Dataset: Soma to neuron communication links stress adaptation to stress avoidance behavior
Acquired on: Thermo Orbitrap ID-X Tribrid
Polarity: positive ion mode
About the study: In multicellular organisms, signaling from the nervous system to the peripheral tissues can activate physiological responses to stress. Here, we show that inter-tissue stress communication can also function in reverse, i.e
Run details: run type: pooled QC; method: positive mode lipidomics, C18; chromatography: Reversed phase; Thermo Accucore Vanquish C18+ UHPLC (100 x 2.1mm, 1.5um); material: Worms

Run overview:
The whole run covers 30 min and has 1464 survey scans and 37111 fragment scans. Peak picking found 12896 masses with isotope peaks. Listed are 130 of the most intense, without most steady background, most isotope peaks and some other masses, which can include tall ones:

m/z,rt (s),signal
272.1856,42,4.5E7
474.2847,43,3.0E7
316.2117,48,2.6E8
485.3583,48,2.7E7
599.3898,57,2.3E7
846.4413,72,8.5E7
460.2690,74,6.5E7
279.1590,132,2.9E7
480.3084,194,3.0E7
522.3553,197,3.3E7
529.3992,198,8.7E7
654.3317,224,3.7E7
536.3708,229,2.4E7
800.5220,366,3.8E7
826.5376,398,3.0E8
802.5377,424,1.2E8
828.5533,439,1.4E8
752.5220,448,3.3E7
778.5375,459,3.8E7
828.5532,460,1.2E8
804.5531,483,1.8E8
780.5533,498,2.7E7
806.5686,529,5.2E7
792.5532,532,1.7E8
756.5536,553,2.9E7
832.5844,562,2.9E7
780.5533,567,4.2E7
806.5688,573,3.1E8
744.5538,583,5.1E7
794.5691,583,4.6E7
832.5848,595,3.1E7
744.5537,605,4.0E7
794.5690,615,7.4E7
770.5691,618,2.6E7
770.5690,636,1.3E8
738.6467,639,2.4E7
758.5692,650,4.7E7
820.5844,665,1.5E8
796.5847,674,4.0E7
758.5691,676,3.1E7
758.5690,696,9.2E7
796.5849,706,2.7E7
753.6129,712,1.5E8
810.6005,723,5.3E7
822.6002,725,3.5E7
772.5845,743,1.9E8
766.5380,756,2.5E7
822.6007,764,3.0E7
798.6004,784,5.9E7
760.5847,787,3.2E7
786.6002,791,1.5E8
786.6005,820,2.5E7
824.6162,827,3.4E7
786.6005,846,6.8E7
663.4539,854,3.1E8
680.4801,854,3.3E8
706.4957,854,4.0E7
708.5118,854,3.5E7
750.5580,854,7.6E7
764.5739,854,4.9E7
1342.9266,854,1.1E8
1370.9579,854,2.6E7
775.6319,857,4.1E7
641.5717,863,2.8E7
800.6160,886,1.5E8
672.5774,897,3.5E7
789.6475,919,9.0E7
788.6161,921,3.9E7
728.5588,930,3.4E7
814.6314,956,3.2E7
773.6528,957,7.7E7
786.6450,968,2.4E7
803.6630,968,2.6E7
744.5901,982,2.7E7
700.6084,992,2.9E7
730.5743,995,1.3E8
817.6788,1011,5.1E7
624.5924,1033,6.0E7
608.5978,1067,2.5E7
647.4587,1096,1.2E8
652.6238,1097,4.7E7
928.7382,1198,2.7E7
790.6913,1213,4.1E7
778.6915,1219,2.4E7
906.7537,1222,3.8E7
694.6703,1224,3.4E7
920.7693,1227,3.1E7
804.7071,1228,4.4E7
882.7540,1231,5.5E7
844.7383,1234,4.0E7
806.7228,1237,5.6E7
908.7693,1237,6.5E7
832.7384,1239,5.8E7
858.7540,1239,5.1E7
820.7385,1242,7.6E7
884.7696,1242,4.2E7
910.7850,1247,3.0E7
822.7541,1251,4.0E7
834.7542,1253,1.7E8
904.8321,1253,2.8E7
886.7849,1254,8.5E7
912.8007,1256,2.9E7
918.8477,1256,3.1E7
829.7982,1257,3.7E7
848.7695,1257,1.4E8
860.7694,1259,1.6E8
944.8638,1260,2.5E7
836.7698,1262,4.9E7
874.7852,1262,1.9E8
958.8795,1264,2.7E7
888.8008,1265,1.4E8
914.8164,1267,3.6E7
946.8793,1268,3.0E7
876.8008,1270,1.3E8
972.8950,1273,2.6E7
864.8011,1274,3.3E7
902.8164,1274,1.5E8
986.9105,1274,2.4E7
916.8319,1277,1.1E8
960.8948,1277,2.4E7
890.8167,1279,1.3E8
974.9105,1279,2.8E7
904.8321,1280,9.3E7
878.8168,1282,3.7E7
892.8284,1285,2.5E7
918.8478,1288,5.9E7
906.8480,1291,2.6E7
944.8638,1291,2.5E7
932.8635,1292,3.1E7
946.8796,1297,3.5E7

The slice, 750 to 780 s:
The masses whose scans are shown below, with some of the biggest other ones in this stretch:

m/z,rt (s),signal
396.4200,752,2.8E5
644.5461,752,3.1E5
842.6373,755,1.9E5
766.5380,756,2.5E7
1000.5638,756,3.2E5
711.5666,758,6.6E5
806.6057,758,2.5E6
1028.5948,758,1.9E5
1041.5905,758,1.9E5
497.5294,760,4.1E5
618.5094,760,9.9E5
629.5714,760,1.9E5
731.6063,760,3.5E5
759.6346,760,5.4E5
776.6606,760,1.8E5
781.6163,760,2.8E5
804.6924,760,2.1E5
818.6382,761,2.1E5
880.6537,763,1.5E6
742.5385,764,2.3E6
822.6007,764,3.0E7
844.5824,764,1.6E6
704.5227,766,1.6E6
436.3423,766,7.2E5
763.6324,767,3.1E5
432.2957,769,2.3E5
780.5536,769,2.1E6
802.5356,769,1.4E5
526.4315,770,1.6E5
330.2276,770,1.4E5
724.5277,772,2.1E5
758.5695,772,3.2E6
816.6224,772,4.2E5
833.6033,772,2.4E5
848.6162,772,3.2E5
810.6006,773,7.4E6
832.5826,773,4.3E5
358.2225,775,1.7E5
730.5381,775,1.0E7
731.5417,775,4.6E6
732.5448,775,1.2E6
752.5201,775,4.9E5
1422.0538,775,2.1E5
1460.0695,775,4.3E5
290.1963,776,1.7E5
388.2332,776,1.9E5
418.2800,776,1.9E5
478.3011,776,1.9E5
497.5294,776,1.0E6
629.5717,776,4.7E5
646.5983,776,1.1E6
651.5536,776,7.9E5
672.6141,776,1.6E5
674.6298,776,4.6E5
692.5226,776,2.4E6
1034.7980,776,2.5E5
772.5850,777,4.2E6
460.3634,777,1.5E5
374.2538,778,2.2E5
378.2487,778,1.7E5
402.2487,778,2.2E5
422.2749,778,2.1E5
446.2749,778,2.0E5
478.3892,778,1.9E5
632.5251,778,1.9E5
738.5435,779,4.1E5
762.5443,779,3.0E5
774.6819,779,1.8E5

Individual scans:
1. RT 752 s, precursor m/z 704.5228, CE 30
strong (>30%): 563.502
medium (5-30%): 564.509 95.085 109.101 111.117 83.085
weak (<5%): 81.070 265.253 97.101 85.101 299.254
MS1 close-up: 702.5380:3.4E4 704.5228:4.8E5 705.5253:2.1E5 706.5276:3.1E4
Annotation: PE 33:1, C38H74NO8P, [M+H]+; phosphatidylethanolamine by its class-specific fragments.
Assigned peaks: 81.070 C6H9+; 83.085 C6H11+; 95.085 C7H11+; 109.101 C8H13+; 111.117 C8H15+; 563.502 C36H67O4+

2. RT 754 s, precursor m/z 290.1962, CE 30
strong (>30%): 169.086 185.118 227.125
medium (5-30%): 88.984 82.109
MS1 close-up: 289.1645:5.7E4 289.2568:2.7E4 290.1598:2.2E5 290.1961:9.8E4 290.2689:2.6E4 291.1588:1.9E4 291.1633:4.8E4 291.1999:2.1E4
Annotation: Best ion formula, uncertain: C14H28NO5+. A better scan would help confirm this. Much of the strong signal is not assigned to this ion. The spectrum may be mixed.

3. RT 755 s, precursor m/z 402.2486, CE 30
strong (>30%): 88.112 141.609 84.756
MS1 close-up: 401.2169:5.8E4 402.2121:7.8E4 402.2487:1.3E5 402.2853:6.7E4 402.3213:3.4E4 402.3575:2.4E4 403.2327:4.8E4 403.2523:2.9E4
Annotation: Best ion formula, uncertain: C20H36NO7+. This ion alone may not settle the call. Much of the strong signal is not assigned to this ion. The spectrum may be mixed.

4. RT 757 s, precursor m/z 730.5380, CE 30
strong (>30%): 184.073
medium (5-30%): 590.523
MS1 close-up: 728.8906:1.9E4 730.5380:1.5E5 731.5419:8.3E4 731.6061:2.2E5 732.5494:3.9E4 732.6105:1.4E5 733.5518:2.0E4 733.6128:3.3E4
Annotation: [M+H]+ of PC 32:2, C40H76NO8P (rule-based lipid annotation). Only the total of carbons and double bonds is known.
Assigned peaks: 184.073 C5H15NO4P+

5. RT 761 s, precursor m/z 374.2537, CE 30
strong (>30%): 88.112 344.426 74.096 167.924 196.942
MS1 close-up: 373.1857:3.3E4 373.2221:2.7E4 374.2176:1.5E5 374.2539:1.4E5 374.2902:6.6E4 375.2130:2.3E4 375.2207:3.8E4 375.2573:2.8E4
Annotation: Best ion formula, uncertain: C19H36NO6+. A better scan would help confirm this. Much of the strong signal is not assigned to this ion. The spectrum may be mixed.

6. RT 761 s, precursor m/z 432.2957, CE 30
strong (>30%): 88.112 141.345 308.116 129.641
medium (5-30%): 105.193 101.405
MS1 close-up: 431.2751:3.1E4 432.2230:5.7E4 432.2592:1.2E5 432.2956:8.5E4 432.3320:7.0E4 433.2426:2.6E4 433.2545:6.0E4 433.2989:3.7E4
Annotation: Best ion formula, uncertain: C22H42NO7+. A better scan would help confirm this. Much of the strong signal is not assigned to this ion. The spectrum may be mixed.

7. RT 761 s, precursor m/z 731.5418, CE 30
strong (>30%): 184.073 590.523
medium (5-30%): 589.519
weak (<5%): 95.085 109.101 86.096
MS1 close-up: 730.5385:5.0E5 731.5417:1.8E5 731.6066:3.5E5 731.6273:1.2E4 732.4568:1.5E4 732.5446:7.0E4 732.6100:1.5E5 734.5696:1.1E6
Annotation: Composition C40H77NO8P+; not identified further. (p = 0.98) Likely class: Glycerophospholipids. What was isolated is the M+1 isotope of that ion. The spectrum may be mixed.

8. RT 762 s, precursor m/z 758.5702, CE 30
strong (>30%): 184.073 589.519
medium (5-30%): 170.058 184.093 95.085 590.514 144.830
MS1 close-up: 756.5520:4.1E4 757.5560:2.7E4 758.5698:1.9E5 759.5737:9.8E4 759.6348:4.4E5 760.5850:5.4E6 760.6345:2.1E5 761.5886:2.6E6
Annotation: Level 3: PC 34:2 | C42H80NO8P | [M+H]+. Sum composition; the individual chains are not resolved.
Assigned peaks: 95.085 C7H11+; 170.058 C4H13NO4P+; 184.073 C5H15NO4P+; 589.519 C38H69O4+; 590.514 C37H68NO4+

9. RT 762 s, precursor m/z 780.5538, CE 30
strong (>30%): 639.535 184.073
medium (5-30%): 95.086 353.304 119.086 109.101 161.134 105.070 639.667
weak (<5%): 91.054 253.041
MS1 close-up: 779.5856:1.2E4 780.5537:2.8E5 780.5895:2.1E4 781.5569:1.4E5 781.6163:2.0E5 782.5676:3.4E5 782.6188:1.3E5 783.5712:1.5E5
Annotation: Composition C44H79NO8P+; not identified further. (p = 1.00). Likely class: Glycerophospholipids.
Assigned peaks: 91.054 C7H7+; 95.086 C7H11+; 105.070 C8H9+; 109.101 C8H13+; 119.086 C9H11+; 184.073 C5H15NO4P+; 353.304 C22H41O3+; 639.535 C42H71O4+

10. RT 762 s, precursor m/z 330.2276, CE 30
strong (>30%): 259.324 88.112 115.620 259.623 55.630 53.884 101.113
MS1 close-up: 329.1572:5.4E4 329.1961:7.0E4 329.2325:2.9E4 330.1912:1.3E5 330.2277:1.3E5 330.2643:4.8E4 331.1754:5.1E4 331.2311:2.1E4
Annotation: Best ion formula, uncertain: C17H32NO5+. A better scan would help confirm this. Much of the strong signal is not assigned to this ion. The spectrum may be mixed.

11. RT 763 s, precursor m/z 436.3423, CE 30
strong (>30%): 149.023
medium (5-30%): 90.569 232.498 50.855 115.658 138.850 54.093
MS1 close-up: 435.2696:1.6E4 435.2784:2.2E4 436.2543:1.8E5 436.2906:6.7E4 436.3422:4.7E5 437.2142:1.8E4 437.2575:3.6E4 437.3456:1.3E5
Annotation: Composition C26H46NO4+; not identified further. A better scan would help confirm this. Much of the strong signal is not assigned to this ion.

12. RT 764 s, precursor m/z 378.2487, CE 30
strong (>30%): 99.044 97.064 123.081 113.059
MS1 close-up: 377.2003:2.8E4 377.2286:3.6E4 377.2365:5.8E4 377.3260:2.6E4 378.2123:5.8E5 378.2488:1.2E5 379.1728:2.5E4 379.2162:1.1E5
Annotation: Composition C18H36NO7+; not identified further. (p = 0.92).
Assigned peaks: 97.064 C6H9O+; 99.044 C5H7O2+; 113.059 C6H9O2+

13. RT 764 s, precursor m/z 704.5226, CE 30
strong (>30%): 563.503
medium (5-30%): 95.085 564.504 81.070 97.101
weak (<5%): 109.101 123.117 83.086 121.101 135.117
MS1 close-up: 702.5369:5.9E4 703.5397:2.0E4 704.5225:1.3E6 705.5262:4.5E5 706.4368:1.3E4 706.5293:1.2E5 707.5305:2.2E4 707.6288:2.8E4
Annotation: PE 33:1, C38H74NO8P, [M+H]+; phosphatidylethanolamine by its class-specific fragments.
Assigned peaks: 81.070 C6H9+; 83.086 C6H11+; 95.085 C7H11+; 97.101 C7H13+; 109.101 C8H13+; 121.101 C9H13+; 123.117 C9H15+; 563.503 C36H67O4+

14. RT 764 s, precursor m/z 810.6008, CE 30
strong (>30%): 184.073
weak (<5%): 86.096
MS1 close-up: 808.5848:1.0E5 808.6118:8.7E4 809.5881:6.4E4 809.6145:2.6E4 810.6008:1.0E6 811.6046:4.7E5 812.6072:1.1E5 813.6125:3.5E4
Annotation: C46H85NO8P+; most likely C46H84NO8P as [M+H]+. No structure assigned. (p = 1.00). Likely class: Glycerophospholipids.
Assigned peaks: 184.073 C5H15NO4P+

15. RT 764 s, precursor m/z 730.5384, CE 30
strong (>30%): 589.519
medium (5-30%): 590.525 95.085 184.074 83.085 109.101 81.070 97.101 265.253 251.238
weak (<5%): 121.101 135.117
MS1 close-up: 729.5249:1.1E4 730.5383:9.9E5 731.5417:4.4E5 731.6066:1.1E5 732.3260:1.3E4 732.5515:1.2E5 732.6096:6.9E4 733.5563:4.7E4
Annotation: Composition C40H77NO8P+; not identified further. (p = 1.00). Likely class: Glycerophospholipids.
Assigned peaks: 81.070 C6H9+; 83.085 C6H11+; 95.085 C7H11+; 97.101 C7H13+; 109.101 C8H13+; 121.101 C9H13+; 135.117 C10H15+; 184.074 C5H15NO4P+; 265.253 C18H33O+; 589.519 C38H69O4+

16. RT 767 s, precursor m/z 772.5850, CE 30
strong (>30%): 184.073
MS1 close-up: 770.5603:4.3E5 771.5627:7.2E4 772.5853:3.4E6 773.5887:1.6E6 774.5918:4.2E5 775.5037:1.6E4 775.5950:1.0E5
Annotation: C43H83NO8P+; most likely C43H82NO8P as [M+H]+. No structure assigned. (p = 0.99).
Assigned peaks: 184.073 C5H15NO4P+

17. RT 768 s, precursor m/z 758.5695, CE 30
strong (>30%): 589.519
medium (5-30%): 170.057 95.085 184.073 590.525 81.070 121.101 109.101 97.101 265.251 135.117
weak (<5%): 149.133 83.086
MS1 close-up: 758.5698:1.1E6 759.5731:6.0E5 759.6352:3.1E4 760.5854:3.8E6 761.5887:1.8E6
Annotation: C42H81NO8P+; most likely C42H80NO8P as [M+H]+. No structure assigned. (p = 1.00). Likely class: Glycerophospholipids.
Candidates for C42H80NO8P [M+H]+, with the chance of each: CCCCCCCC=CCCCCCCCC(=O)OCC(COP(=O)(O)OCCN(C)C)OC(=O)CCCCCCCC=CCCCCCCCC (in silico) 0.08; PE-NMe2(20:2(11Z,14Z)/15:0), CCCCCC=CCC=CCCCCCCCCCC(=O)OCC(COP(=O)(O)OCCN(C)C)OC(=O)CCCCCCCCCCCCCC 0.04; CCCCCCCC=CCCCCCCCC(=O)OC(COC(=O)CCCCCCCC=CCCCCCCCC)COP(=O)(O)OCCN(C)C (in silico) 0.03; something else 0.85
Assigned peaks: 81.070 C6H9+; 95.085 C7H11+; 97.101 C7H13+; 109.101 C8H13+; 121.101 C9H13+; 135.117 C10H15+; 170.057 C4H13NO4P+; 184.073 C5H15NO4P+; 589.519 C38H69O4+

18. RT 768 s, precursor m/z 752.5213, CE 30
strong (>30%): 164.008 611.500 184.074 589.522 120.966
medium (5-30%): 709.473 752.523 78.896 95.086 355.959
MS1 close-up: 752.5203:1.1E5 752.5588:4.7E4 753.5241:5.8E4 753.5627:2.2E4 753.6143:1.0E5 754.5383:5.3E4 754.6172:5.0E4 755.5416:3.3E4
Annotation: Composition C40H76NNaO8P+; not identified further. (p = 0.96). Likely class: Glycerophospholipids. This ion alone may not settle the call.
Assigned peaks: 95.086 C7H11+; 164.008 C2H8NNaO4P+; 752.523 C40H76NNaO8P+ precursor

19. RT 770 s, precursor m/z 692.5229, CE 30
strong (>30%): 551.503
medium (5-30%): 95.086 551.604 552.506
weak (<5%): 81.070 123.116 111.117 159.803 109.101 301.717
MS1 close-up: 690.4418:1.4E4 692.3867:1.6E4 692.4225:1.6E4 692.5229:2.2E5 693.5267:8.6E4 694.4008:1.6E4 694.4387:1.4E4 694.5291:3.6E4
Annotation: Lipid: PE 32:0 (C37H74NO8P, [M+H]+).
Assigned peaks: 81.070 C6H9+; 95.086 C7H11+; 123.116 C9H15+; 551.503 C35H67O4+

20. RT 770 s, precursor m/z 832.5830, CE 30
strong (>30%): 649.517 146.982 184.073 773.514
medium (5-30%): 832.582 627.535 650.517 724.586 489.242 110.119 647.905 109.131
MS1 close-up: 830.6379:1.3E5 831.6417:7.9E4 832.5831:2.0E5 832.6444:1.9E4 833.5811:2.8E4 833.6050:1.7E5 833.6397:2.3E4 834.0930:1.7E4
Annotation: C46H84NNaO8P+; most likely C46H84NO8P as [M+Na]+. No structure assigned. (p = 0.95). Likely class: Glycerophospholipids.
Assigned peaks: 146.982 C2H5NaO4P+; 627.535 C41H71O4+; 724.586 C46H78NO5+; 832.582 C46H84NNaO8P+ precursor

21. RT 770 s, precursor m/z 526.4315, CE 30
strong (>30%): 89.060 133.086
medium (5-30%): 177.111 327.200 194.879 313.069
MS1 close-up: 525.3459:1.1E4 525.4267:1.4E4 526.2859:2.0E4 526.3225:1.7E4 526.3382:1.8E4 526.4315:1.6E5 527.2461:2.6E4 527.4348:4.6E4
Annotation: C27H60NO8+; most likely C27H56O8 as [M+NH4]+. No structure assigned. (p = 0.97). Likely class: Organooxygen compounds.
Candidates for C27H56O8 [M+NH4]+, with the chance of each: CCCCCCCCCCCCCOCCOCCOCCOCCOCCOCCOCCO 0.19; CCCCCCCCCCCC(C)OCCOCCOCCOCCOCCOCCOCCO (in silico) 0.10; something else 0.71

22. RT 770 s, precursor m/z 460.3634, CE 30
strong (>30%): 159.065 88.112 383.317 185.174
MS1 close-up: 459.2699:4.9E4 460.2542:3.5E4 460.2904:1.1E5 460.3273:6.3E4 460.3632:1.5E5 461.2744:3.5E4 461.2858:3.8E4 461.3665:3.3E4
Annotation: Composition C25H50NO6+; not identified further. (p = 0.96).
Assigned peaks: 159.065 C7H11O4+

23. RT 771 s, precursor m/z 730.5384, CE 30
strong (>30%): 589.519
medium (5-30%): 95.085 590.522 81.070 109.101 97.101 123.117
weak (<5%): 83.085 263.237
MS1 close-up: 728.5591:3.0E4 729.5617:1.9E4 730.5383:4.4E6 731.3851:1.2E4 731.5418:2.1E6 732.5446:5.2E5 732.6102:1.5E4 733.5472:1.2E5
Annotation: Fragments are those of a phosphatidylethanolamine. Mass fits PE 35:2, C40H76NO8P, as [M+H]+.
Assigned peaks: 81.070 C6H9+; 83.085 C6H11+; 95.085 C7H11+; 97.101 C7H13+; 109.101 C8H13+; 123.117 C9H15+; 589.519 C38H69O4+

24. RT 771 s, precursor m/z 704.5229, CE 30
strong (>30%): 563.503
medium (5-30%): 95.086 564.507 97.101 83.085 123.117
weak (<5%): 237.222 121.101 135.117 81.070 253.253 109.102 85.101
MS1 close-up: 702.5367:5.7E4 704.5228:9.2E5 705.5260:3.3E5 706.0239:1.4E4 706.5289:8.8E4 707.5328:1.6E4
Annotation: Fragments are those of a phosphatidylethanolamine. Mass fits PE 33:1, C38H74NO8P, as [M+H]+. Only the total of carbons and double bonds is known.
Assigned peaks: 83.085 C6H11+; 95.086 C7H11+; 97.101 C7H13+; 121.101 C9H13+; 123.117 C9H15+; 563.503 C36H67O4+

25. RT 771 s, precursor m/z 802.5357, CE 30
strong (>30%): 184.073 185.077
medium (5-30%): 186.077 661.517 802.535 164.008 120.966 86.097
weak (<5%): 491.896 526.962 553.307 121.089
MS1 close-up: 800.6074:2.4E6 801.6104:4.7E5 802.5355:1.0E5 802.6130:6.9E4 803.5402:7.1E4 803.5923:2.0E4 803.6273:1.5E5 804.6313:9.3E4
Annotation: Composition C44H78NNaO8P+; not identified further. (p = 0.95). Likely class: Glycerophospholipids. This ion alone may not settle the call.
Assigned peaks: 86.097 C5H12N+; 164.008 C2H8NNaO4P+; 802.535 C44H78NNaO8P+ precursor

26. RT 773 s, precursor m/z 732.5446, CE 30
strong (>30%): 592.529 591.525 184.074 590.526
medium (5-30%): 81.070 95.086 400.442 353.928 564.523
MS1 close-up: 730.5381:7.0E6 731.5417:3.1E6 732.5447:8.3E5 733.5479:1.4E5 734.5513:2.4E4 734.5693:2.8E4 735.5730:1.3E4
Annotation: Best ion formula, uncertain: C40H77NO8P+. What was isolated is the M+2 isotope of that ion. (p = 0.72)

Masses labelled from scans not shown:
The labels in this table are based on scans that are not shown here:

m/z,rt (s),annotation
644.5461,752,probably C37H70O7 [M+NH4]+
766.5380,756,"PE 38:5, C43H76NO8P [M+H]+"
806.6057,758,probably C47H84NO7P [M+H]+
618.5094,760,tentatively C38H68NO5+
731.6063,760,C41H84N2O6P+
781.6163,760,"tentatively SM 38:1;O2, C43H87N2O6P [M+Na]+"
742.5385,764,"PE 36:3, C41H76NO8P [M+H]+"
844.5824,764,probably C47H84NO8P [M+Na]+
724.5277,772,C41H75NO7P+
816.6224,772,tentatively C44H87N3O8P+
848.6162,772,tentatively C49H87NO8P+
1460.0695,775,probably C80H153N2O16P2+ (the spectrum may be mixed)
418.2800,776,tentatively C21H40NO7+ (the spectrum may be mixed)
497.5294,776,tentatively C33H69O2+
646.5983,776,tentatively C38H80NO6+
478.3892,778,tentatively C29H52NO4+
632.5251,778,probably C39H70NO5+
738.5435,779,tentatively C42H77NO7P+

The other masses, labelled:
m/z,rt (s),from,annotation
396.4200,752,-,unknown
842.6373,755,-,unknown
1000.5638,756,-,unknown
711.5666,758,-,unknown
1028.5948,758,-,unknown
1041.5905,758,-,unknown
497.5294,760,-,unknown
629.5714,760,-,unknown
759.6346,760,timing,probably [M+H]+ of the molecule that gives 781.6163 (tentatively SM 38:1;O2)
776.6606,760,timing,probably [M+NH4]+ of the molecule that gives 781.6163 (tentatively SM 38:1;O2)
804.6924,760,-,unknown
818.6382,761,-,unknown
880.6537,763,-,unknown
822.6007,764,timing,probably [M+H]+ of the molecule that gives 844.5824 (C47H84NO8P)
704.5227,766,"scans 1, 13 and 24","PE 33:1, C38H74NO8P [M+H]+"
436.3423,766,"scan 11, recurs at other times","probably C26H46NO4+ (the spectrum may be mixed) (perhaps background, or a peak's tail)"
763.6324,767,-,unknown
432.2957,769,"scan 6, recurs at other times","tentatively C22H42NO7+ (the spectrum may be mixed) (perhaps background, or a peak's tail)"
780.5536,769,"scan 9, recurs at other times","C44H79NO8P+ (perhaps background, or a peak's tail)"
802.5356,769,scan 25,probably C44H78NNaO8P+
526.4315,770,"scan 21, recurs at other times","probably C27H56O8 [M+NH4]+ (perhaps background, or a peak's tail)"
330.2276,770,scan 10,tentatively C17H32NO5+ (the spectrum may be mixed)
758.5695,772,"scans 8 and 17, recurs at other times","PC 34:2, C42H80NO8P [M+H]+ (perhaps background, or a peak's tail)"
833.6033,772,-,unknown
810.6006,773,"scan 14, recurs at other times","probably C46H84NO8P [M+H]+ (perhaps background, or a peak's tail)"
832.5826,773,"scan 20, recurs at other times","probably C46H84NO8P [M+Na]+ (perhaps background, or a peak's tail)"
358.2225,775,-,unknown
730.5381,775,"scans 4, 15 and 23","PC 32:2, C40H76NO8P [M+H]+"
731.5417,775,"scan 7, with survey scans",probably an isotope peak of 730.5381
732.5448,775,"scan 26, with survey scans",probably an isotope peak of 730.5381
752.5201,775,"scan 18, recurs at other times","probably C40H76NNaO8P+ (perhaps background, or a peak's tail)"
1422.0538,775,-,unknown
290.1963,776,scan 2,tentatively C14H28NO5+ (the spectrum may be mixed)
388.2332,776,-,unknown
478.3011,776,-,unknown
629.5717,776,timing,probably [M+H]+ of the molecule that gives 646.5983 (tentatively C38H76O6)
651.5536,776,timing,probably [M+Na]+ of the molecule that gives 646.5983 (tentatively C38H76O6)
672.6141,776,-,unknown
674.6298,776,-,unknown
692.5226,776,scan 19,"PE 32:0, C37H74NO8P [M+H]+"
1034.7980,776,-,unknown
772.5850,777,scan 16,probably C43H82NO8P [M+H]+
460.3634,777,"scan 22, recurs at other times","C25H50NO6+ (perhaps background, or a peak's tail)"
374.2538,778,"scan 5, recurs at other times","tentatively C19H36NO6+ (the spectrum may be mixed) (perhaps background, or a peak's tail)"
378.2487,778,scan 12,C18H36NO7+
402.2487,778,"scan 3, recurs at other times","tentatively C20H36NO7+ (the spectrum may be mixed) (perhaps background, or a peak's tail)"
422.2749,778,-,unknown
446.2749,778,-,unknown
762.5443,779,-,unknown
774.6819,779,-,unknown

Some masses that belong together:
- At 760 s, 3 masses probably come from one molecule, tentatively SM 38:1;O2 (C43H87N2O6P): 781.6163 [M+Na]+, 759.6346 [M+H]+ and 776.6606 [M+NH4]+.
- At 764 s, 2 masses probably come from one molecule, C47H84NO8P: 844.5824 [M+Na]+ and 822.6007 [M+H]+.
- At 776 s, 3 masses probably come from one molecule, C38H76O6: 646.5983 [M+NH4]+, 629.5717 [M+H]+ and 651.5536 [M+Na]+.